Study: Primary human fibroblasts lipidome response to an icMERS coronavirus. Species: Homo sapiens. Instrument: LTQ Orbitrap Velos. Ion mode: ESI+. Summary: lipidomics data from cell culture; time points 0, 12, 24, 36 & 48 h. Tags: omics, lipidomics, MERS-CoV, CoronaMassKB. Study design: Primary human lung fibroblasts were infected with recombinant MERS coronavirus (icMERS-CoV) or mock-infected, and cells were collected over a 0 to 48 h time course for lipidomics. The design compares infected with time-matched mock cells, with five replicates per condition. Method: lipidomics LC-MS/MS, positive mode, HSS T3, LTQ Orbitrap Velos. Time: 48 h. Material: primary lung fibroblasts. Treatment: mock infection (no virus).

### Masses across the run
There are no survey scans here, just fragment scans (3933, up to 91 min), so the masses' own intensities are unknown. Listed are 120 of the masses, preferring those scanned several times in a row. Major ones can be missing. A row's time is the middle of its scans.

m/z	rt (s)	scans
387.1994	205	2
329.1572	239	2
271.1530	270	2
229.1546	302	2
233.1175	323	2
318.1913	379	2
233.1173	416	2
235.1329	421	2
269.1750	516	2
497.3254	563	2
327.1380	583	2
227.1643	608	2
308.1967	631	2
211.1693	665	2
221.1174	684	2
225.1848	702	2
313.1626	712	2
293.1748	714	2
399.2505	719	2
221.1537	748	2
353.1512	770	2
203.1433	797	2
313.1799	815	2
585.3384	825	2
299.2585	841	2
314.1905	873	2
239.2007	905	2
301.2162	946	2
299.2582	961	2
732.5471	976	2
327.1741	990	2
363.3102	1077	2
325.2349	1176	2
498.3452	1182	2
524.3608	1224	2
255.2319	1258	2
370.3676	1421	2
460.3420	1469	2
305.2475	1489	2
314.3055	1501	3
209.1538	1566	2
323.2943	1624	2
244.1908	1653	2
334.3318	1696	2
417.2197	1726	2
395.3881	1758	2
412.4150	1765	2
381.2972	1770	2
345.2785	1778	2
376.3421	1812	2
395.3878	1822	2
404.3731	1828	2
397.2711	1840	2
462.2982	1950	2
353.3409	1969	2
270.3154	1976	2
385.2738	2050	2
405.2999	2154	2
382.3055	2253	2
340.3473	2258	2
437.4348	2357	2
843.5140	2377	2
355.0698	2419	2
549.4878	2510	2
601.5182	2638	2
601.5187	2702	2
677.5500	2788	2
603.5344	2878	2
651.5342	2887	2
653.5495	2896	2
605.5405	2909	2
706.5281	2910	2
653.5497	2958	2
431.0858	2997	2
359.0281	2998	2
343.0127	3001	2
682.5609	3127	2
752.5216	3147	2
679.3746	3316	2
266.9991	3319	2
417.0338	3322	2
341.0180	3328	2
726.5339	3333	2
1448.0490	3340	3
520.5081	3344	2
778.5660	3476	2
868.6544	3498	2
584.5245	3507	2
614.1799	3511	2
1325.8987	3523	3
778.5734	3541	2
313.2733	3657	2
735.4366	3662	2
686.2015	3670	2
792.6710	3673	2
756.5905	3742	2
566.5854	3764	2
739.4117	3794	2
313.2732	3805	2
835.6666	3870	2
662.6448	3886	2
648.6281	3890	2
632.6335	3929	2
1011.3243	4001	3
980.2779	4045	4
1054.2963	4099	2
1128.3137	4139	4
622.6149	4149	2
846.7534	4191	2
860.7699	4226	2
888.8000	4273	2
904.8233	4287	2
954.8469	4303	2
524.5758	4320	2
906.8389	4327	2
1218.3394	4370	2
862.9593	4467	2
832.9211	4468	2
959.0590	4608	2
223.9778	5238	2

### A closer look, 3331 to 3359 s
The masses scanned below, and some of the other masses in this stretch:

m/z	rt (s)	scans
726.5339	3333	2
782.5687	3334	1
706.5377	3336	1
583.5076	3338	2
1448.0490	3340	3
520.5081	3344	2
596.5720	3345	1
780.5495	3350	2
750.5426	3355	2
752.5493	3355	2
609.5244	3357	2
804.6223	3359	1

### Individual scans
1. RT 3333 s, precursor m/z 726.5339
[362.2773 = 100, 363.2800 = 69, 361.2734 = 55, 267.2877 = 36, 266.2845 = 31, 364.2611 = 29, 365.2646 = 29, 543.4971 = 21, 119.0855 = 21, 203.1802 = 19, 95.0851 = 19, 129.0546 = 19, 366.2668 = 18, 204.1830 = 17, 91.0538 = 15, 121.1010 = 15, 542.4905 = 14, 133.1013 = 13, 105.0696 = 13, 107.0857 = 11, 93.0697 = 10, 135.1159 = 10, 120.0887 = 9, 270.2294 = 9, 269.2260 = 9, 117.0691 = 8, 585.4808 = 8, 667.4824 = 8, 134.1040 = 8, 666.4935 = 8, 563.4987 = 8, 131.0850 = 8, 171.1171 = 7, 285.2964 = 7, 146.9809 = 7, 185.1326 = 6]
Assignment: Tentative composition C41H75NO7P+. The selected precursor is its M+2 isotope peak.

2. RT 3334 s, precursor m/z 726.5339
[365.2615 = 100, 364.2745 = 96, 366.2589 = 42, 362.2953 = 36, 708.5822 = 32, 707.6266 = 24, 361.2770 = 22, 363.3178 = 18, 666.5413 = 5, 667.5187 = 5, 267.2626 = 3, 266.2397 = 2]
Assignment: Tentative composition C41H75NO7P+. The selected precursor is its M+2 isotope peak.

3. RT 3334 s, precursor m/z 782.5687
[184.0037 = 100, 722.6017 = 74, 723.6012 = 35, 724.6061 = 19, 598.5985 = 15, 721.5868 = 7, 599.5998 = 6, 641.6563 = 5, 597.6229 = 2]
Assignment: Tentative composition C44H81NO8P+.

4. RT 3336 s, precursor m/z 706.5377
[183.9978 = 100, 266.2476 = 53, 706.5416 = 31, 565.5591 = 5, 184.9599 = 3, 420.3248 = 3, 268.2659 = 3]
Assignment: Tentative composition C38H77NO8P+. A better scan would help confirm this. Some main peaks are unassigned, so the spectrum may be mixed.

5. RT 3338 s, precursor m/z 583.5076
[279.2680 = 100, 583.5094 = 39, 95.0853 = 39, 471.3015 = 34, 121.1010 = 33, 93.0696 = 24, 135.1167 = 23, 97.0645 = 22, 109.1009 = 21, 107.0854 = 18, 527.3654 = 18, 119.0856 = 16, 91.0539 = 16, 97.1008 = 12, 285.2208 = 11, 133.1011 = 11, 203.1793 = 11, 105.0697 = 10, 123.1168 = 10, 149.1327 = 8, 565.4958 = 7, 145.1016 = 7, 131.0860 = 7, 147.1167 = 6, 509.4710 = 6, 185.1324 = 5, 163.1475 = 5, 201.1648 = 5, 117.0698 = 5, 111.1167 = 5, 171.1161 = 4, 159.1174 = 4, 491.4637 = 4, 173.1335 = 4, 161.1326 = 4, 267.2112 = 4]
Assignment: Tentative composition C39H67O3+.
Annotated peaks: 583.5094 precursor | 565.4958 C39H65O2+ (H2O lost) | 509.4710 C36H61O+ (C3H6O2 lost) | 285.2208 C20H29O+ | 279.2680 C19H35O+ | 203.1793 C15H23+ | 185.1324 C14H17+ | 171.1161 C13H15+ | 163.1475 C12H19+ | 161.1326 C12H17+ | 159.1174 C12H15+ | 149.1327 C11H17+ | 147.1167 C11H15+ | 145.1016 C11H13+ | 135.1167 C10H15+ | 133.1011 C10H13+ | 131.0860 C10H11+ | 123.1168 C9H15+ | 121.1010 C9H13+ | 119.0856 C9H11+ | 117.0698 C9H9+ | 111.1167 C8H15+ | 109.1009 C8H13+ | 107.0854 C8H11+ | 105.0697 C8H9+ | 97.1008 C7H13+ | 97.0645 C6H9O+ | 95.0853 C7H11+ | 93.0696 C7H9+ | 91.0539 C7H7+

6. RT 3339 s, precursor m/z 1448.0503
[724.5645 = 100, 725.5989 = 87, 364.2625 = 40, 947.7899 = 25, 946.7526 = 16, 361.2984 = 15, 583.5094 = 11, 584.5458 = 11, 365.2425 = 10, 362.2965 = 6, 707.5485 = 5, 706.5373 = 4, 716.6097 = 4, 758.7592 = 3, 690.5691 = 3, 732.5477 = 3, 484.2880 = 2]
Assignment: The ion is C82H149N2O14P2+. This ion alone may not settle the call. Some main peaks are unassigned, so the spectrum may be mixed.

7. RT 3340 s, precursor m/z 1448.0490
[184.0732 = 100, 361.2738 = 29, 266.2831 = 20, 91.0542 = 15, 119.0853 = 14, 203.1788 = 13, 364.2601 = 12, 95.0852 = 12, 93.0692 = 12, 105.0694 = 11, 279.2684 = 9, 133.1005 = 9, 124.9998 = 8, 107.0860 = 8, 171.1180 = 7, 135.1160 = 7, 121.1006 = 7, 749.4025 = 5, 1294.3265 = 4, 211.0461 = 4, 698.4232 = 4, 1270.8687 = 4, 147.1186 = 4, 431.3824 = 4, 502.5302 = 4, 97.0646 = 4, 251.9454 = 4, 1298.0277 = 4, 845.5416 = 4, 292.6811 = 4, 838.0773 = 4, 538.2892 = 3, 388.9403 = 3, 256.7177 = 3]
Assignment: A weak lead: PE O-36:5, C41H74NO7P, [2M+H]+. This ion alone may not settle the call.
Annotated peaks: 431.3824 C24H51N2O4+ | 364.2601 C18H39NO4P+ | 361.2738 C23H37O3+ | 279.2684 C19H35O+ | 266.2831 C18H36N+ | 203.1788 C15H23+ | 184.0732 C5H15NO4P+ | 135.1160 C10H15+ | 133.1005 C10H13+ | 124.9998 C2H6O4P+ | 121.1006 C9H13+ | 119.0853 C9H11+ | 107.0860 C8H11+ | 105.0694 C8H9+ | 95.0852 C7H11+ | 93.0692 C7H9+ | 91.0542 C7H7+

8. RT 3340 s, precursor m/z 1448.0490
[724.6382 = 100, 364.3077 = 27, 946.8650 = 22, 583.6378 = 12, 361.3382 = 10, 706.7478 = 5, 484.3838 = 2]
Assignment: Tentative composition C82H149N2O14P2+. This ion alone may not settle the call. Some main peaks are unassigned, so the spectrum may be mixed.

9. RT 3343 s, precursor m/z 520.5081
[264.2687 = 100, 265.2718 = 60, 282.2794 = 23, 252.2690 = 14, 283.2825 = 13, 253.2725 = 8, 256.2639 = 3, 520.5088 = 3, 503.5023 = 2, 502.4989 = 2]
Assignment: Fragments are those of a ceramide. Mass fits Cer 18:1;O2/16:0, C34H67NO3, as [M+H-H2O]+.
Annotated peaks: 520.5088 precursor | 282.2794 C18H36NO+ | 264.2687 C18H34N+ | 252.2690 C17H34N+

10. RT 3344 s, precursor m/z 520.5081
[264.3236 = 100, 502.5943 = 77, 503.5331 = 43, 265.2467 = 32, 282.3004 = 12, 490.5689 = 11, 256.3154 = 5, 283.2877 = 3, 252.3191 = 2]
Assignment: The ion is C34H66NO2+. A better scan would help confirm this. Some main peaks are unassigned, so the spectrum may be mixed.

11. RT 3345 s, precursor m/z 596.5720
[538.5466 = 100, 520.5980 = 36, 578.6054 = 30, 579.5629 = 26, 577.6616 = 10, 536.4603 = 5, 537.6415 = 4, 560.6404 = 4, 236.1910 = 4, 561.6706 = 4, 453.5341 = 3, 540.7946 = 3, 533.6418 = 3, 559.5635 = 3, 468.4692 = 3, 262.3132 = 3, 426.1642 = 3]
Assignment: Reads as inorganic or metal-containing ion.

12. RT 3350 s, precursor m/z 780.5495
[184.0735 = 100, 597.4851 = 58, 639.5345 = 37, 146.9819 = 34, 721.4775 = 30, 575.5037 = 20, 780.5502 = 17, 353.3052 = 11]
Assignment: Tentative composition C42H80NNaO8P+.
Annotated peaks: 780.5502 precursor | 721.4775 C39H71NaO8P+ (C3H9N lost) | 575.5037 C37H67O4+ | 353.3052 C22H41O3+ | 146.9819 C2H5NaO4P+

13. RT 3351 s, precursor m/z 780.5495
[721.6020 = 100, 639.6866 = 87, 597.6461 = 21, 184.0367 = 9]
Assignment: Tentative composition C42H80NNaO8P+. Some main peaks are unassigned, so the spectrum may be mixed.

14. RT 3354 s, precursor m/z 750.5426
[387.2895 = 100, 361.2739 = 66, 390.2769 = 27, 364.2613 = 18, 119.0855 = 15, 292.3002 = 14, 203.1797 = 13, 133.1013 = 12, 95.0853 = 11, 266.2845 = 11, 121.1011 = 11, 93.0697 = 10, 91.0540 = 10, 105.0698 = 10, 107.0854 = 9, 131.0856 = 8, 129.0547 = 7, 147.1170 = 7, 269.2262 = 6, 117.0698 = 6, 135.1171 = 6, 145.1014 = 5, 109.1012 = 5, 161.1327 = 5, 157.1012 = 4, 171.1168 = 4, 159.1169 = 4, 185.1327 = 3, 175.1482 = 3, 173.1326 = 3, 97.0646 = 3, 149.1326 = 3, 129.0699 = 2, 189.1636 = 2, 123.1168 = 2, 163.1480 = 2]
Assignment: The ion is C43H77NO7P+.
Annotated peaks: 390.2769 C20H41NO4P+ | 387.2895 C25H39O3+ | 364.2613 C18H39NO4P+ | 361.2739 C23H37O3+ | 292.3002 C20H38N+ | 269.2262 C20H29+ | 266.2845 C18H36N+ | 203.1797 C15H23+ | 171.1168 C13H15+ | 161.1327 C12H17+ | 157.1012 C12H13+ | 147.1170 C11H15+ | 145.1014 C11H13+ | 135.1171 C10H15+ | 133.1013 C10H13+ | 131.0856 C10H11+ | 129.0547 C6H9O3+ | 121.1011 C9H13+ | 119.0855 C9H11+ | 117.0698 C9H9+ | 109.1012 C8H13+ | 107.0854 C8H11+ | 105.0698 C8H9+ | 95.0853 C7H11+ | 93.0697 C7H9+ | 91.0540 C7H7+

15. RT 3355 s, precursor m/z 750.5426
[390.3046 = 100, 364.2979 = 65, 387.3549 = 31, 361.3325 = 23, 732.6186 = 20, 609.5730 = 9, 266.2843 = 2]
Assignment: The ion is C43H77NO7P+. Likely class: Glycerophospholipids. A better scan would help confirm this.
Annotated peaks: 364.2979 C19H43NO3P+ | 361.3325 C21H45O4+

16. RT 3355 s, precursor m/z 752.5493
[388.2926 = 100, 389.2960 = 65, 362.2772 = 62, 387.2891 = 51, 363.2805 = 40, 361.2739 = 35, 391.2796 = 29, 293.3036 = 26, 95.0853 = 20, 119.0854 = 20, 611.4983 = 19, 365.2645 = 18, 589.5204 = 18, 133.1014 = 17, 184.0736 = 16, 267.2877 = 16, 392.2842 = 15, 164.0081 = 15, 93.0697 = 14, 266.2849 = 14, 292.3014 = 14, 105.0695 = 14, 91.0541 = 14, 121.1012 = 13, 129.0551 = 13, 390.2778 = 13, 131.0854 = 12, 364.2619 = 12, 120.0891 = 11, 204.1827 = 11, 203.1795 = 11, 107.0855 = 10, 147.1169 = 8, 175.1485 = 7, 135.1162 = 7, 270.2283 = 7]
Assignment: Tentative composition C43H77NO7P+. The selected precursor is its M+2 isotope peak.

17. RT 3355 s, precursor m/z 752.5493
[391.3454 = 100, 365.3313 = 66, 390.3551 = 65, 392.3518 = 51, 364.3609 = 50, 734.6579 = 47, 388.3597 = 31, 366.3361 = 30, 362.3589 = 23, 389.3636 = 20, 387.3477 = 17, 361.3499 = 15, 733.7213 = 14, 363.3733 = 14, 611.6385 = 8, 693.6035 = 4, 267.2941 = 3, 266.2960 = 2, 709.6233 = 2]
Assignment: Tentative composition C43H77NO7P+. The selected precursor is its M+2 isotope peak.

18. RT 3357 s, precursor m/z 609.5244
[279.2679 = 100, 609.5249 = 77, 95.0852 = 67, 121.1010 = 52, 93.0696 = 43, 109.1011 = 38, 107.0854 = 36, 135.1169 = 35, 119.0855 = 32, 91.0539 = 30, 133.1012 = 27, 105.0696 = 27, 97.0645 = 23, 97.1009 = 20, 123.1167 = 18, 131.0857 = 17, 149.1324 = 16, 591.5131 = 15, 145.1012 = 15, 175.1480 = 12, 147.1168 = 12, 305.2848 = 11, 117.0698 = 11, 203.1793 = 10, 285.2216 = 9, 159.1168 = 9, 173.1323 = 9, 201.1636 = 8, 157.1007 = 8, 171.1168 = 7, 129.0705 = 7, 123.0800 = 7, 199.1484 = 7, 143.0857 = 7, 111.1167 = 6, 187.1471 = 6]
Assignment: Level 4: C41H68O3 | [M+H]+.
Annotated peaks: 609.5249 precursor | 591.5131 C41H67O2+ (H2O lost) | 305.2848 C21H37O+ | 285.2216 C20H29O+ | 279.2679 C19H35O+ | 203.1793 C15H23+ | 201.1636 C15H21+ | 199.1484 C15H19+ | 187.1471 C14H19+ | 175.1480 C13H19+ | 173.1323 C13H17+ | 171.1168 C13H15+ | 159.1168 C12H15+ | 157.1007 C12H13+ | 149.1324 C11H17+ | 147.1168 C11H15+ | 145.1012 C11H13+ | 143.0857 C11H11+ | 135.1169 C10H15+ | 133.1012 C10H13+ | 131.0857 C10H11+ | 129.0705 C10H9+ | 123.1167 C9H15+ | 123.0800 C8H11O+ | 121.1010 C9H13+ | 119.0855 C9H11+ | 117.0698 C9H9+ | 111.1167 C8H15+ | 109.1011 C8H13+ | 107.0854 C8H11+ | 105.0696 C8H9+ | 97.1009 C7H13+ | 97.0645 C6H9O+ | 95.0852 C7H11+ | 93.0696 C7H9+ | 91.0539 C7H7+

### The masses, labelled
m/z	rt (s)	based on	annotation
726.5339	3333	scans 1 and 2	perhaps an isotope peak of C41H75NO7P+
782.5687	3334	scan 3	tentatively C44H81NO8P+
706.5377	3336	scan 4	tentatively C38H77NO8P+ (the spectrum may be mixed)
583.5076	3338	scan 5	tentatively C39H67O3+
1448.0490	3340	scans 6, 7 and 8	tentatively PE O-36:5, C41H74NO7P [2M+H]+
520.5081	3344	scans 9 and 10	Cer 18:1;O2/16:0, C34H67NO3 [M+H-H2O]+
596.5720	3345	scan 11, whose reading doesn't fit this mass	unassigned
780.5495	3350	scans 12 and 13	tentatively C42H80NNaO8P+
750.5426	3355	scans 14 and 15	C43H77NO7P+
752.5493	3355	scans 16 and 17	perhaps an isotope peak of C43H77NO7P+
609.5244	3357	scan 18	probably C41H68O3 [M+H]+
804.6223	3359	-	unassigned